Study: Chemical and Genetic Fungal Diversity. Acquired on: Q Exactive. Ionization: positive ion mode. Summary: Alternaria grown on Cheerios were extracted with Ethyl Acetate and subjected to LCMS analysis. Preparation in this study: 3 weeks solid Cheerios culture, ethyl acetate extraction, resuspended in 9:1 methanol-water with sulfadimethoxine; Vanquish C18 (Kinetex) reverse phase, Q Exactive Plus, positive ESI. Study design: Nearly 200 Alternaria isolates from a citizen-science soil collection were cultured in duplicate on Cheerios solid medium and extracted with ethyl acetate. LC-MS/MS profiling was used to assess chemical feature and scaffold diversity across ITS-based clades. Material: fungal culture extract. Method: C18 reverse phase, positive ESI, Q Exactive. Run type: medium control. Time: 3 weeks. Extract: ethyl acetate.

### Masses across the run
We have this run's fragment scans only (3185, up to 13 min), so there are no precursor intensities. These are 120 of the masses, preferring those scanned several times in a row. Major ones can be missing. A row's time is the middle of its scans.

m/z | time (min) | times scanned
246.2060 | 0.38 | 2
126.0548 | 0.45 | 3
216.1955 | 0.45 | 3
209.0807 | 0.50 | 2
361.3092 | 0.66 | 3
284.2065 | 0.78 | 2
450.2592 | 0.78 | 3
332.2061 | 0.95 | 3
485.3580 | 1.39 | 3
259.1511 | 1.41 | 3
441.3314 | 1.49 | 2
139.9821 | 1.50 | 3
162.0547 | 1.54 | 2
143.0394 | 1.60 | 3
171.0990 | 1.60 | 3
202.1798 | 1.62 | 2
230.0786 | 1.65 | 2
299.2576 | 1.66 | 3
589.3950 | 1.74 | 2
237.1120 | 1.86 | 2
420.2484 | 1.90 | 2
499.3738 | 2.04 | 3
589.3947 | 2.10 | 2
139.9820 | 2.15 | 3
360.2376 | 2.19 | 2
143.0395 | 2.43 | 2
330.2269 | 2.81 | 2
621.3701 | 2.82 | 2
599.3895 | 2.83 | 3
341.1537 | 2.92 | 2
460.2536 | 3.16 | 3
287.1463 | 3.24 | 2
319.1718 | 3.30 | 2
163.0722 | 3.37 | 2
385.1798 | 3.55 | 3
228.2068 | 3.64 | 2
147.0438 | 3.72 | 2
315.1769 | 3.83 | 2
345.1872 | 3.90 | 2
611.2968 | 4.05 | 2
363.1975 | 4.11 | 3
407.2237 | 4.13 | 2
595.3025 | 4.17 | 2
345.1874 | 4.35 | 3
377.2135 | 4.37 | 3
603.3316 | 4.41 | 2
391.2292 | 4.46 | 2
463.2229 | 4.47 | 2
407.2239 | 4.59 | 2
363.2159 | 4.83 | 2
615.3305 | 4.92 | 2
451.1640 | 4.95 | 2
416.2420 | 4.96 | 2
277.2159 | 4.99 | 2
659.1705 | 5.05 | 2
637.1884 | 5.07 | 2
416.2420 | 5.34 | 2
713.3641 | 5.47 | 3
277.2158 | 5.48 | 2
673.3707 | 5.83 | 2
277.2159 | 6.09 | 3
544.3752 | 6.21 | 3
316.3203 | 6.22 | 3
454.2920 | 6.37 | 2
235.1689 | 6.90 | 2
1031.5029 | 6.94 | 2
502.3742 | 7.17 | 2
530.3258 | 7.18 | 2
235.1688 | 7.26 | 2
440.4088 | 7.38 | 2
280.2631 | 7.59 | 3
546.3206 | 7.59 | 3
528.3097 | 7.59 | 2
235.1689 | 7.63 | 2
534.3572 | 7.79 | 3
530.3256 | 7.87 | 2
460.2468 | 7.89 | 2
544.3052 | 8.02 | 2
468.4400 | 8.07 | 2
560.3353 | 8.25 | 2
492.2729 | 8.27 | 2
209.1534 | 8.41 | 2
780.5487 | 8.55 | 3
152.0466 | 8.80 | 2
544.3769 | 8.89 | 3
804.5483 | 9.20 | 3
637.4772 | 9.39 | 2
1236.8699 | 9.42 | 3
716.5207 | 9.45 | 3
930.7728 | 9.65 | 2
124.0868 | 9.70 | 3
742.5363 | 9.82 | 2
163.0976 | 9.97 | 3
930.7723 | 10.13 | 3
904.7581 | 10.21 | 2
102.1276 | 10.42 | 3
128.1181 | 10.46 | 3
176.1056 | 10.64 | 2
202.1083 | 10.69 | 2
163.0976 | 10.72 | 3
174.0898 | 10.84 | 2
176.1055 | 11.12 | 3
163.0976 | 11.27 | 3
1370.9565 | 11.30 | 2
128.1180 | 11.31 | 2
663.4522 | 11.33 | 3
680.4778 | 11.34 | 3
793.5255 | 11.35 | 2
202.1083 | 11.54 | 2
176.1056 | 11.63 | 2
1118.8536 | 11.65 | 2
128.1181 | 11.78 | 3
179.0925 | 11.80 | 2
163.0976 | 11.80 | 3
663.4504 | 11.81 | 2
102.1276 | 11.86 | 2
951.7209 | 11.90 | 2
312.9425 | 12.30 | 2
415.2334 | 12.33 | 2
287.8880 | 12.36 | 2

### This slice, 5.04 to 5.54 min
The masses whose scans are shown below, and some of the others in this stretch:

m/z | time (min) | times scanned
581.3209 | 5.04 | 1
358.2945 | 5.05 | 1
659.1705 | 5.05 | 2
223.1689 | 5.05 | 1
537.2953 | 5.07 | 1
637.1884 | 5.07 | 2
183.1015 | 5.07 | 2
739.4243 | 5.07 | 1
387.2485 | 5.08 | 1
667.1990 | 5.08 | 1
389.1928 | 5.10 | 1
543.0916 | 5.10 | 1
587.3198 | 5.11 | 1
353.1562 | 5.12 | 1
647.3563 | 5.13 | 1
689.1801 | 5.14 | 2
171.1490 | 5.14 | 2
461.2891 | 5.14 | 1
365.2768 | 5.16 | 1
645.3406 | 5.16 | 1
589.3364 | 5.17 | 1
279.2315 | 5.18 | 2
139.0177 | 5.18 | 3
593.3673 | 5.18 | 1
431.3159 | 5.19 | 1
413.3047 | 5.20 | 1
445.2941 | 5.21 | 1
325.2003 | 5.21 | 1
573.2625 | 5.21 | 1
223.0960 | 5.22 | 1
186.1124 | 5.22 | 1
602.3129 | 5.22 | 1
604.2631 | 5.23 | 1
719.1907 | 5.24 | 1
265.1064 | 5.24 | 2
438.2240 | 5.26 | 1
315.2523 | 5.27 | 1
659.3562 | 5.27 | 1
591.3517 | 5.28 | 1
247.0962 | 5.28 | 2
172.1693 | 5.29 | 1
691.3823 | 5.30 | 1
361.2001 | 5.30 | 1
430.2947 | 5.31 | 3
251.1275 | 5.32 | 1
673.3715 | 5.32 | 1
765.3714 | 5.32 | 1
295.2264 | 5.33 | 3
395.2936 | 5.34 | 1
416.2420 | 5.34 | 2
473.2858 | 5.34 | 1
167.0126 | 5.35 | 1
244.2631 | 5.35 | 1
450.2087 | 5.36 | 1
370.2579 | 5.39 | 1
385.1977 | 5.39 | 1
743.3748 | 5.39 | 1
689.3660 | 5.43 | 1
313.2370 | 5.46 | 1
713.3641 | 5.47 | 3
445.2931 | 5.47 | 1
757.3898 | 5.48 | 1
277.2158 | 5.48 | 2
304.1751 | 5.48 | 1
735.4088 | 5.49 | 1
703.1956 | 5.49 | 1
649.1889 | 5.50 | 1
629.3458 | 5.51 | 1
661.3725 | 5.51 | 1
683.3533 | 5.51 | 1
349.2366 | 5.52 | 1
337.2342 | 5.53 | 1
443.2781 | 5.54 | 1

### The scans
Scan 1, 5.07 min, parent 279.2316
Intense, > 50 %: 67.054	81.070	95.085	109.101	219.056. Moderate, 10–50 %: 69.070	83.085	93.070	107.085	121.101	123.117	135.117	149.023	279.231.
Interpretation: Ion formula C18H31O2+; adduct and structure open. Confidence 1.00. Likely class: Fatty Acyls.
Fragment ions:
67.054 C5H7+
69.070 C5H9+
81.070 C6H9+
83.085 C6H11+
93.070 C7H9+
95.085 C7H11+
107.085 C8H11+
109.101 C8H13+
121.101 C9H13+
123.117 C9H15+
135.117 C10H15+
279.231 C18H31O2+ (precursor)

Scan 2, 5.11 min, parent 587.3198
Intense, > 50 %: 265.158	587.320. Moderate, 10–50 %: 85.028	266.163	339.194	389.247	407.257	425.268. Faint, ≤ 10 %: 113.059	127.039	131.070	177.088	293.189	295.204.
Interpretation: Ion formula C33H47O9+; adduct and structure open. Confidence 0.98.
Fragment ions:
85.028 C4H5O2+
113.059 C6H9O2+
127.039 C6H7O3+
131.070 C6H11O3+
265.158 C19H21O+
295.204 C21H27O+
339.194 C22H27O3+
389.247 C27H33O2+
407.257 C27H35O3+
425.268 C27H37O4+
587.320 C33H47O9+ (precursor)

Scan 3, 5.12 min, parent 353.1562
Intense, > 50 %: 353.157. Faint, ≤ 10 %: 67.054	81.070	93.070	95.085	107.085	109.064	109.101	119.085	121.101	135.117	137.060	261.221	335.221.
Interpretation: C16H26NaO7+; most likely C16H26O7 as [M+Na]+. No structure assigned. Confidence 0.72.
Fragment ions:
67.054 C5H7+
81.070 C6H9+
93.070 C7H9+
95.085 C7H11+
107.085 C8H11+
109.064 C7H9O+
109.101 C8H13+
119.085 C9H11+
121.101 C9H13+
135.117 C10H15+
137.060 C8H9O2+
353.157 C16H26NaO7+ (precursor)

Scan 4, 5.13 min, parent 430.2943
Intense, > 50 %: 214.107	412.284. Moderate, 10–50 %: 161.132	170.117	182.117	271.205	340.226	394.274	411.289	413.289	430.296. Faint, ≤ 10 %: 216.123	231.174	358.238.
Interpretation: C26H39NO4, [M+H]+: CCC(C)c1c(O)c(C(=O)C2C3C(C)CC(C)CC3C=CC2C2(C)OC2C)c(O)n1C or an isomer (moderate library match).
Fragment ions:
161.132 C12H17+
170.117 C9H16NO2+
182.117 C10H16NO2+
214.107 C10H16NO4+
231.174 C16H23O+
340.226 C22H30NO2+
358.238 C22H32NO3+
394.274 C26H36NO2+
412.284 C26H38NO3+
430.296 C26H40NO4+ (precursor)

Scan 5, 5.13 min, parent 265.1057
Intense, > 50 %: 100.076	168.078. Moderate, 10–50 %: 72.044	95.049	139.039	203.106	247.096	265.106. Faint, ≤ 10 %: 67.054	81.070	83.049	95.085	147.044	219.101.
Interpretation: C14H17O5+; most likely C14H16O5 as [M+H]+. No structure assigned. A better scan would help confirm this. Confidence 0.84.
Candidates for C14H16O5 [M+H]+, with the chance of each:
Infectopyrone, COc1cc(C(C)=CC(C)=CC(=O)O)oc(=O)c1C 0.19
COc1cc(C(C)C2OC(=O)C=C2C)oc(=O)c1C 0.07
none of these 0.74
Fragment ions:
67.054 C5H7+
81.070 C6H9+
83.049 C5H7O+
95.049 C6H7O+
95.085 C7H11+
139.039 C7H7O3+
147.044 C9H7O2+
168.078 C9H12O3+•
203.106 C13H15O2+
219.101 C13H15O3+
247.096 C14H15O4+
265.106 C14H17O5+ (precursor)

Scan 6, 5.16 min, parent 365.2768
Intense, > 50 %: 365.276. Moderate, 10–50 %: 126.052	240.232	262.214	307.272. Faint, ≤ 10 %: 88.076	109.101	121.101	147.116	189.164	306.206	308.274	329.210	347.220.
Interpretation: Likely Lauramidopropyl betaine, CCCCCCCCCCCC(=O)NCCC[N+](C)(C)CC(=O)[O-] or a close isomer (C19H38N2O3, [M+Na]+). Confidence 0.81.
Fragment ions:
88.076 C4H10NO+
109.101 C8H13+
121.101 C9H13+
126.052 C4H9NNaO2+
147.116 C11H15+
189.164 C14H21+
240.232 C15H30NO+
262.214 C15H29NNaO+
307.272 C17H36N2NaO+
365.276 C19H38N2NaO3+ (precursor)

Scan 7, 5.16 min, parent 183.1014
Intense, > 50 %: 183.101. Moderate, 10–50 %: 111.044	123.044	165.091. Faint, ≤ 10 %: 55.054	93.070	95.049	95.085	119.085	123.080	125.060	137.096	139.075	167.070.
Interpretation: Ion formula C10H15O3+; adduct and structure open. Confidence 1.00.
Fragment ions:
55.054 C4H7+
93.070 C7H9+
95.049 C6H7O+
95.085 C7H11+
111.044 C6H7O2+
119.085 C9H11+
123.044 C7H7O2+
123.080 C8H11O+
125.060 C7H9O2+
137.096 C9H13O+
139.075 C8H11O2+
165.091 C10H13O2+
167.070 C9H11O3+
183.101 C10H15O3+ (precursor)

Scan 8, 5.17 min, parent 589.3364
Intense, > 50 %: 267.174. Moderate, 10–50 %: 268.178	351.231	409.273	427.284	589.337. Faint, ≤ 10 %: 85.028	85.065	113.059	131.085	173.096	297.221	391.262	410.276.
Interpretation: C33H49O9+; most likely C33H48O9 as [M+H]+. No structure assigned. Confidence 0.89. Likely class: Steroids and steroid derivatives.
Fragment ions:
85.028 C4H5O2+
85.065 C5H9O+
113.059 C6H9O2+
131.085 C10H11+
173.096 C12H13O+
267.174 C19H23O+
297.221 C21H29O+
351.231 C24H31O2+
391.262 C27H35O2+
409.273 C27H37O3+
427.284 C27H39O4+
589.337 C33H49O9+ (precursor)

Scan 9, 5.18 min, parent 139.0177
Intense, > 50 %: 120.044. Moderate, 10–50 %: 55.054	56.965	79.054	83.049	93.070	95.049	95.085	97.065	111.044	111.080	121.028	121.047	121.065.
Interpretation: Probably not a sample metabolite as such: calcium adduct ion, CaC4H7N2O+. A better scan would help confirm this. Confidence 0.77.

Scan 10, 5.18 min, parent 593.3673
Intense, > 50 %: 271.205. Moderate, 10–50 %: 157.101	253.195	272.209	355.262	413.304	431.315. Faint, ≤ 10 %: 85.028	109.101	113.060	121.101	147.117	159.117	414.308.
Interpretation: Tentatively CC1C2C(CC3C4CC=C5CC(O)CCC5(C)C4CCC32C)OC12CCC(C)(COC1OC(CO)C(O)C(O)C1O)O2 or a related isomer (C33H52O9, [M+H]+). Confidence 0.50. Likely class: Steroids and steroid derivatives.
Fragment ions:
85.028 C4H5O2+
109.101 C8H13+
113.060 C6H9O2+
121.101 C9H13+
147.117 C11H15+
157.101 C12H13+
159.117 C12H15+
253.195 C19H25+
271.205 C19H27O+
355.262 C24H35O2+
413.304 C27H41O3+
431.315 C27H43O4+

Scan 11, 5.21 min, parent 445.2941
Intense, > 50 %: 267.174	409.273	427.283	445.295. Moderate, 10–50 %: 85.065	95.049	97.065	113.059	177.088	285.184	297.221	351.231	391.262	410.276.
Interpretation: Ion formula C27H41O5+; adduct and structure open. Confidence 1.00.
Fragment ions:
85.065 C5H9O+
95.049 C6H7O+
97.065 C6H9O+
113.059 C6H9O2+
267.174 C19H23O+
285.184 C19H25O2+
297.221 C21H29O+
351.231 C24H31O2+
391.262 C27H35O2+
409.273 C27H37O3+
427.283 C27H39O4+
445.295 C27H41O5+ (precursor)

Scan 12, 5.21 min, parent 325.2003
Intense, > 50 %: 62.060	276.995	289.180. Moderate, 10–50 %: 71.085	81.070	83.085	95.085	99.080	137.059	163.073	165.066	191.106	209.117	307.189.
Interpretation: Mass differences fit H2O to 307.189, 2 H2O to 289.180. Low-mass fragments fit 137.059 C8H9O2+, 99.080 C6H11O+, 95.085 C7H11+, 83.085 C6H11+, 81.070 C6H9+, 71.085 C5H11+, 62.060 C2H8NO+.

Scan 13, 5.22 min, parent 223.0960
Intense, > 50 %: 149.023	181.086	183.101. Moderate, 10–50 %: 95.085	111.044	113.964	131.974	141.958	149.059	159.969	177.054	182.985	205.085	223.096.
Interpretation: C12H15O4+; most likely C12H14O4 as [M+H]+. No structure assigned. Confidence 0.84.
Fragment ions:
95.085 C7H11+
111.044 C6H7O2+
149.023 C8H5O3+
149.059 C9H9O2+
177.054 C10H9O3+
181.086 C10H13O3+
205.085 C12H13O3+
223.096 C12H15O4+ (precursor)

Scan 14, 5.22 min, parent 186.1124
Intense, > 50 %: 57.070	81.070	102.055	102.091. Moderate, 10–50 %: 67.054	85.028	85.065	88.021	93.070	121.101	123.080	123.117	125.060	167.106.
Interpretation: C9H16NO3+; most likely C9H15NO3 as [M+H]+. No structure assigned. Confidence 0.82.
Candidates for C9H15NO3 [M+H]+, with the chance of each:
CC(=O)CC(=O)NC(=O)CC(C)C (in silico) 0.07
2-methyl-N-(3-oxobutanoyl)butanamide, CCC(C)C(=O)NC(=O)CC(C)=O 0.06
N-(3-oxobutanoyl)pentanamide, CCCCC(=O)NC(=O)CC(C)=O 0.04
none of these 0.83
Fragment ions:
57.070 C4H9+
67.054 C5H7+
81.070 C6H9+
85.028 C4H5O2+
85.065 C5H9O+
93.070 C7H9+
102.055 C4H8NO2+
102.091 C5H12NO+
123.080 C8H11O+
125.060 C7H9O2+

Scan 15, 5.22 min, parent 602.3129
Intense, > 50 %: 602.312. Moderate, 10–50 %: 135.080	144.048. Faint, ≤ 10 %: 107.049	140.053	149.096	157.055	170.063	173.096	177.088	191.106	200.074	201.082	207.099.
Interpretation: Low-mass fragments fit 149.096 C10H13O+, 135.080 C9H11O+, 107.049 C7H7O+.

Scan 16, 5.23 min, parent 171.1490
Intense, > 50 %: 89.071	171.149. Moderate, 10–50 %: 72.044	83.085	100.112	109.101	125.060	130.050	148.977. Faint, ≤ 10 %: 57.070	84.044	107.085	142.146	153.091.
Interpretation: C9H19N2O+; most likely C9H18N2O as [M+H]+. No structure assigned. Confidence 0.90.
Fragment ions:
57.070 C4H9+
72.044 C3H6NO+
83.085 C6H11+
84.044 C4H6NO+
89.071 C3H9N2O+
100.112 C6H14N+
107.085 C8H11+
109.101 C8H13+
171.149 C9H19N2O+ (precursor)

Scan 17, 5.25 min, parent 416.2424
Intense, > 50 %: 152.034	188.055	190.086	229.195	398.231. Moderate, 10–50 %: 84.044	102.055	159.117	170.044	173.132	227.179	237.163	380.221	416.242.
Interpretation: C24H34NO5+; most likely C24H33NO5 as [M+H]+. No structure assigned. Confidence 0.79.
Fragment ions:
84.044 C4H6NO+
102.055 C4H8NO2+
152.034 C7H6NO3+
159.117 C12H15+
170.044 C7H8NO4+
173.132 C13H17+
188.055 C7H10NO5+
190.086 C11H12NO2+
227.179 C17H23+
229.195 C17H25+
237.163 C18H21+
380.221 C24H30NO3+
398.231 C24H32NO4+
416.242 C24H34NO5+ (precursor)

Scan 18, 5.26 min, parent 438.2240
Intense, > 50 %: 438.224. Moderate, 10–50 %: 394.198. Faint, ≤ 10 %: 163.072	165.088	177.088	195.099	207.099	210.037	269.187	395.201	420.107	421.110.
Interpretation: C24H33NNaO5+; most likely C24H33NO5 as [M+Na]+. No structure assigned. Confidence 0.86.
Fragment ions:
163.072 C8H12NaO2+
165.088 C8H14NaO2+
177.088 C9H14NaO2+
195.099 C9H16NaO3+
207.099 C10H16NaO3+
210.037 C7H9NNaO5+
269.187 C17H26NaO+
394.198 C22H29NNaO4+
438.224 C24H33NNaO5+ (precursor)

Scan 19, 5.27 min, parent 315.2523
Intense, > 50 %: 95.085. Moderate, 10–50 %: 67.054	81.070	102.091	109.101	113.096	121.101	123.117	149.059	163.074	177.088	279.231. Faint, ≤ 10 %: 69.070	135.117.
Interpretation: C18H35O4+; most likely C18H34O4 as [M+H]+. No structure assigned. Confidence 0.87. Likely class: Fatty Acyls.
Fragment ions:
67.054 C5H7+
69.070 C5H9+
81.070 C6H9+
95.085 C7H11+
109.101 C8H13+
113.096 C7H13O+
121.101 C9H13+
123.117 C9H15+
135.117 C10H15+
279.231 C18H31O2+

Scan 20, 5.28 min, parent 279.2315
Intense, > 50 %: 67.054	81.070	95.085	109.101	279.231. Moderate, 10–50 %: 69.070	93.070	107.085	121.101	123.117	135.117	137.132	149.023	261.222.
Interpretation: Ion formula C18H31O2+; adduct and structure open. Confidence 1.00. Likely class: Fatty Acyls.
Fragment ions:
67.054 C5H7+
69.070 C5H9+
81.070 C6H9+
93.070 C7H9+
95.085 C7H11+
107.085 C8H11+
109.101 C8H13+
121.101 C9H13+
123.117 C9H15+
135.117 C10H15+
137.132 C10H17+
261.222 C18H29O+
279.231 C18H31O2+ (precursor)

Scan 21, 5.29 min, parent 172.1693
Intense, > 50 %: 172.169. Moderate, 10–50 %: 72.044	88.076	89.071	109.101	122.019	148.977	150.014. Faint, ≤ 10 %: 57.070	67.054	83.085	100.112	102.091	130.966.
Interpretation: C10H22NO+; most likely C10H21NO as [M+H]+. No structure assigned.

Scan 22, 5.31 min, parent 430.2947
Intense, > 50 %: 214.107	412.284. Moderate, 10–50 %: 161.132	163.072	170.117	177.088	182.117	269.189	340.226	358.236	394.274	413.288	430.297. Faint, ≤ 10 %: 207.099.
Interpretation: C26H39NO4, [M+H]+: CCC(C)c1c(O)c(C(=O)C2C3C(C)CC(C)CC3C=CC2C2(C)OC2C)c(O)n1C or an isomer (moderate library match).
Fragment ions:
161.132 C12H17+
170.117 C9H16NO2+
182.117 C10H16NO2+
214.107 C10H16NO4+
340.226 C22H30NO2+
358.236 C22H32NO3+
394.274 C26H36NO2+
412.284 C26H38NO3+
430.297 C26H40NO4+ (precursor)

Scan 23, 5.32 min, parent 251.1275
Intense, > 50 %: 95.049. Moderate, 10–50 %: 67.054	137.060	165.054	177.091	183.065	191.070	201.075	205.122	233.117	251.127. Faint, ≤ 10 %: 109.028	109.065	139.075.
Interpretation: C14H19O4+; most likely C14H18O4 as [M+H]+. No structure assigned. Confidence 0.97.
Candidates for C14H18O4 [M+H]+, with the chance of each:
CC=CC=CC(=O)CCC1(C)OC(O)=C(C)C1=O 0.15
CC=CC=CC(=O)C1CC(C)(O)C(O)=C(C)C1=O (in silico) 0.03
none of these 0.82
Fragment ions:
67.054 C5H7+
95.049 C6H7O+
109.028 C6H5O2+
109.065 C7H9O+
137.060 C8H9O2+
139.075 C8H11O2+
165.054 C9H9O3+
177.091 C11H13O2+
183.065 C9H11O4+
191.070 C11H11O3+
205.122 C13H17O2+
233.117 C14H17O3+
251.127 C14H19O4+ (precursor)

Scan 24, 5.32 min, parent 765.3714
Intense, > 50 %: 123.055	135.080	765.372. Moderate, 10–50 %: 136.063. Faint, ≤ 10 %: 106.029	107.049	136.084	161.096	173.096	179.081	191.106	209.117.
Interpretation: Low-mass fragments fit 135.080 C9H11O+, 123.055 C6H7N2O+, 107.049 C7H7O+.

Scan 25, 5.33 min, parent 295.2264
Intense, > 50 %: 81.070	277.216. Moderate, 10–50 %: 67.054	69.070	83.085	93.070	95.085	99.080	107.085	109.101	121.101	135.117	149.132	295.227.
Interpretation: Ion formula C18H31O3+; adduct and structure open. Confidence 1.00.
Fragment ions:
67.054 C5H7+
69.070 C5H9+
81.070 C6H9+
83.085 C6H11+
93.070 C7H9+
95.085 C7H11+
99.080 C6H11O+
107.085 C8H11+
109.101 C8H13+
121.101 C9H13+
135.117 C10H15+
149.132 C11H17+
277.216 C18H29O2+
295.227 C18H31O3+ (precursor)

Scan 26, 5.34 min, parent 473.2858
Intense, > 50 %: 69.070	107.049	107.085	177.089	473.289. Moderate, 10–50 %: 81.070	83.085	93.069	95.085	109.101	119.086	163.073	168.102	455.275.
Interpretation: Ion formula probably C26H42NaO6+. A better scan would help confirm this. Confidence 0.70.
Fragment ions:
69.070 C5H9+
81.070 C6H9+
83.085 C6H11+
93.069 C7H9+
95.085 C7H11+
107.049 C7H7O+
107.085 C8H11+
109.101 C8H13+
119.086 C9H11+
163.073 C8H12NaO2+
177.089 C9H14NaO2+
455.275 C26H40NaO5+
473.289 C26H42NaO6+ (precursor)

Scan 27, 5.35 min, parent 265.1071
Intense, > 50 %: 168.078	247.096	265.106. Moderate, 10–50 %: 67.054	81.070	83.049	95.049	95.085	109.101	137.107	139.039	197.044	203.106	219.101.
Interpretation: Ion formula C14H17O5+; adduct and structure open. Confidence 1.00.
Fragment ions:
67.054 C5H7+
81.070 C6H9+
83.049 C5H7O+
95.049 C6H7O+
95.085 C7H11+
109.101 C8H13+
139.039 C7H7O3+
168.078 C9H12O3+•
197.044 C9H9O5+
203.106 C13H15O2+
219.101 C13H15O3+
247.096 C14H15O4+
265.106 C14H17O5+ (precursor)

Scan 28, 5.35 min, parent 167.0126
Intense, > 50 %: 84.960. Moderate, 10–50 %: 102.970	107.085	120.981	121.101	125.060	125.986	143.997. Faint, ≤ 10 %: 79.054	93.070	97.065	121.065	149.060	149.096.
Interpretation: Likely inorganic or metal-containing ion. Confidence 0.80.

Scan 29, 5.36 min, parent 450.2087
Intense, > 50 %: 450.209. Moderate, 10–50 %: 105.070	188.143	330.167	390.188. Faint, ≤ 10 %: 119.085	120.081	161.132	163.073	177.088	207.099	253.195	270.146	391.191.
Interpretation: Candidate ion formulas, none certain: C21H33NNaO8+, score 0.14. Mass differences fit C2H4O2 to 390.188, C6H12O6 to 270.146. Low-mass fragments fit 161.132 C12H17+, 120.081 C8H10N+, 119.085 C9H11+, 105.070 C8H9+.

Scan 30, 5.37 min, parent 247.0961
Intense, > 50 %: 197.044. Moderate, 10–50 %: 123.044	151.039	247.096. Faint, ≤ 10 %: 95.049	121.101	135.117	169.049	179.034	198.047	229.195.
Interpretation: C14H15O4+; most likely C14H14O4 as [M+H]+. No structure assigned. Some main peaks are unassigned, so the spectrum may be mixed.

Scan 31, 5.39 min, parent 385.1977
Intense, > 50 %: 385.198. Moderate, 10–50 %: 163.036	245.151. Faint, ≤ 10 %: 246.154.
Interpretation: C21H30NaO5+; most likely C21H30O5 as [M+Na]+. No structure assigned. Confidence 0.72.
Candidates for C21H30O5 [M+Na]+, with the chance of each:
Talarolutin A, CC1CC(=O)C2=C(O1)OC1(C)CCC3C(C)(C)C(O)CC(=O)C3(C)C1C2 0.06
CC1CC(=O)C2=C(O1)OC1(C)CCC3(O)C(C)(C)CCC(=O)C3(C)C1C2 0.04
none of these 0.90
Fragment ions:
163.036 C7H8NaO3+
245.151 C14H22NaO2+
385.198 C21H30NaO5+ (precursor)

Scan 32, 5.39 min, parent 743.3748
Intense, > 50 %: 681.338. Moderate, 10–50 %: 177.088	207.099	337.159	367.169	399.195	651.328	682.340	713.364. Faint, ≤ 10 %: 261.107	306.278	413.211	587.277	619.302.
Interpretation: Ion formula probably C42H56NaO10+. A better scan would help confirm this. Confidence 0.86.
Candidates for C21H28O5 [2M+Na]+, with the chance of each:
CC1CC(=O)C2=C(O1)OC1(C)CCC3(O)C(C)(C)C(=O)C=CC3(C)C1C2 0.05
CC1CC(=O)C2=C(O1)OC1(C)CCC3C(C)(C)C=C(O)C(=O)C3(C)C1C2 0.03
CC1CC(=O)C2=C(O1)OC1(C)CCC3C(C)(C)C4OC4C(=O)C3(C)C1C2 0.03
none of these 0.89
Fragment ions:
177.088 C9H14NaO2+
207.099 C10H16NaO3+
337.159 C25H21O+
367.169 C26H23O2+
399.195 C27H27O3+
413.211 C28H29O3+
587.277 C39H39O5+
651.328 C39H48NaO7+
681.338 C40H50NaO8+
713.364 C41H54NaO9+

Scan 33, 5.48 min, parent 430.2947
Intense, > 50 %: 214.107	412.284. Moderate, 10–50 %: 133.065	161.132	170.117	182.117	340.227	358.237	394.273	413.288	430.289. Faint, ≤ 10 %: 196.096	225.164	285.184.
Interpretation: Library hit: CC1(C2C=CC3CC(C)CC(C)C3C2C(=O)c2c(O)c(C(C)CC)n(C)c2O)OC1C; C26H39NO4; [M+H]+. No standard was run, so an isomer is possible.
Fragment ions:
161.132 C12H17+
170.117 C9H16NO2+ (piece *c1c(O)c(C(C)CC)n(C)c1O)
182.117 C10H16NO2+
196.096 C10H14NO3+ (piece *C(=O)c1c(O)c(C(C)CC)n(C)c1O)
214.107 C10H16NO4+
225.164 C17H21+
285.184 C19H25O2+
340.227 C22H30NO2+
358.237 C22H32NO3+ (piece *C1C=CC2CC(C)CC(C)C2C1C(=O)c1c(O)c(C(C)CC)n(C)c1O)
394.273 C26H36NO2+
412.284 C26H38NO3+

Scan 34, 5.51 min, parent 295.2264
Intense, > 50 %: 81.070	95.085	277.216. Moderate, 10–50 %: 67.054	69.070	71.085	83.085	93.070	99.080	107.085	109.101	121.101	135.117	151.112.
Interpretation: Ion formula C18H31O3+; adduct and structure open. Confidence 1.00.
Fragment ions:
67.054 C5H7+
69.070 C5H9+
71.085 C5H11+
81.070 C6H9+
83.085 C6H11+
93.070 C7H9+
95.085 C7H11+
99.080 C6H11O+
107.085 C8H11+
109.101 C8H13+
121.101 C9H13+
135.117 C10H15+
151.112 C10H15O+
277.216 C18H29O2+

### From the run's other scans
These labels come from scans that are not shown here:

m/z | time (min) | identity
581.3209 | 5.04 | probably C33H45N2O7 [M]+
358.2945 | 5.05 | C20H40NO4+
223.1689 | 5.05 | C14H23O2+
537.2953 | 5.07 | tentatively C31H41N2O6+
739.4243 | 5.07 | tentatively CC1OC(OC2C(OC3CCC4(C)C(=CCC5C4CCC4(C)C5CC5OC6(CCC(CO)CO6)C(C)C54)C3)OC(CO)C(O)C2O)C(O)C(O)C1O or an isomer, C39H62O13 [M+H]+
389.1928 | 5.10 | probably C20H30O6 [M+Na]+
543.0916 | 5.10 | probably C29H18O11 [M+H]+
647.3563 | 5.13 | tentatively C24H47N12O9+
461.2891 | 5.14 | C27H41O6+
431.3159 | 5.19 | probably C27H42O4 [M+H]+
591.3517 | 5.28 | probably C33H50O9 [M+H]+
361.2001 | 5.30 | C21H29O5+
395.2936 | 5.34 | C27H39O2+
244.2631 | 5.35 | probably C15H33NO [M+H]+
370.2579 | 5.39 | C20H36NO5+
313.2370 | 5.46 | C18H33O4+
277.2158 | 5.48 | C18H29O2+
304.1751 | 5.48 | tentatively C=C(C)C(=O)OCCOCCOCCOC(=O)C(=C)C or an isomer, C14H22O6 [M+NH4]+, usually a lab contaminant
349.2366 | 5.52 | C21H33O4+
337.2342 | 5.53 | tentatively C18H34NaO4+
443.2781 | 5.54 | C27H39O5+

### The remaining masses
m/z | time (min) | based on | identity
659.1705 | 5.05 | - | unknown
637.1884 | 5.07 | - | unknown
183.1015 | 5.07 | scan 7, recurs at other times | C10H15O3+ (perhaps background, or a peak's tail)
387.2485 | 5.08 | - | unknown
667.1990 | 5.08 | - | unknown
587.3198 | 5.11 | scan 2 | C33H47O9+
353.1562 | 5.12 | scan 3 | probably C16H26O7 [M+Na]+
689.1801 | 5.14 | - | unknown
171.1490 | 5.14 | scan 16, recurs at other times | probably C9H18N2O [M+H]+ (perhaps background, or a peak's tail)
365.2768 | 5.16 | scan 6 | likely Lauramidopropyl betaine or an isomer, C19H38N2O3 [M+Na]+, usually a lab contaminant
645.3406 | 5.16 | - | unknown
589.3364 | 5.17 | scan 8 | probably C33H48O9 [M+H]+
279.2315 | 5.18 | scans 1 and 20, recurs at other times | C18H31O2+ (perhaps background, or a peak's tail)
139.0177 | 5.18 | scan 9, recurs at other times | probably a calcium adduct ion (perhaps background, or a peak's tail)
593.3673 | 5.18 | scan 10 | tentatively CC1C2C(CC3C4CC=C5CC(O)CCC5(C)C4CCC32C)OC12CCC(C)(COC1OC(CO)C(O)C(O)C1O)O2 or an isomer, C33H52O9 [M+H]+
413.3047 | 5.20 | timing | probably [M+H-H2O]+ of the molecule that gives 431.3159 (C27H42O4)
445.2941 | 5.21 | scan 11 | C27H41O5+
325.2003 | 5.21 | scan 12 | unknown
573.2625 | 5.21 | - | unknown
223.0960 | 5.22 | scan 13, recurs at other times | probably C12H14O4 [M+H]+ (perhaps background, or a peak's tail)
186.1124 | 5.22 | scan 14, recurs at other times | probably C9H15NO3 [M+H]+ (perhaps background, or a peak's tail)
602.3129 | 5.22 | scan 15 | unknown
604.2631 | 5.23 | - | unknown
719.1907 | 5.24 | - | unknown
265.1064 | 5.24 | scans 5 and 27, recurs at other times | probably C14H16O5 [M+H]+ (perhaps background, or a peak's tail)
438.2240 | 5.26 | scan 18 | probably C24H33NO5 [M+Na]+
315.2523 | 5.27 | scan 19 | probably C18H34O4 [M+H]+
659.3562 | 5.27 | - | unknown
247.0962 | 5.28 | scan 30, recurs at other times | probably C14H14O4 [M+H]+ (the spectrum may be mixed) (perhaps background, or a peak's tail)
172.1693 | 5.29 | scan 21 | probably C10H21NO [M+H]+
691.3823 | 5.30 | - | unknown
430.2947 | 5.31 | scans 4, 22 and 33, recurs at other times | putatively CCC(C)c1c(O)c(C(=O)C2C3C(C)CC(C)CC3C=CC2C2(C)OC2C)c(O)n1C, C26H39NO4 [M+H]+ (perhaps background, or a peak's tail)
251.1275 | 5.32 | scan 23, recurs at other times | probably C14H18O4 [M+H]+ (perhaps background, or a peak's tail)
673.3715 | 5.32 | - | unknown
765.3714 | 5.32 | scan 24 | unknown
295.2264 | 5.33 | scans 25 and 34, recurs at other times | C18H31O3+ (perhaps background, or a peak's tail)
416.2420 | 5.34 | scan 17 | probably C24H33NO5 [M+H]+
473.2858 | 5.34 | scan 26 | tentatively C26H42NaO6+
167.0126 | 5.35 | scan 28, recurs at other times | probably an inorganic or metal-containing ion (perhaps background, or a peak's tail)
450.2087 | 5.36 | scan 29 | unknown
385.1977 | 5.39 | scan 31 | probably C21H30O5 [M+Na]+
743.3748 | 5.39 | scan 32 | tentatively C42H56NaO10+
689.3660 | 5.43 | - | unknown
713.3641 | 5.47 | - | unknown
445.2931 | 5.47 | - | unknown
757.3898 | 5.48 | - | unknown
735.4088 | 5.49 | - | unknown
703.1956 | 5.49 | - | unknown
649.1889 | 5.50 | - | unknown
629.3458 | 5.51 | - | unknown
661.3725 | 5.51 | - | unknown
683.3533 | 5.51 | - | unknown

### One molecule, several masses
- At 5.19 min, 2 masses probably come from one molecule, C27H42O4: 431.3159 [M+H]+ and 413.3047 [M+H-H2O]+.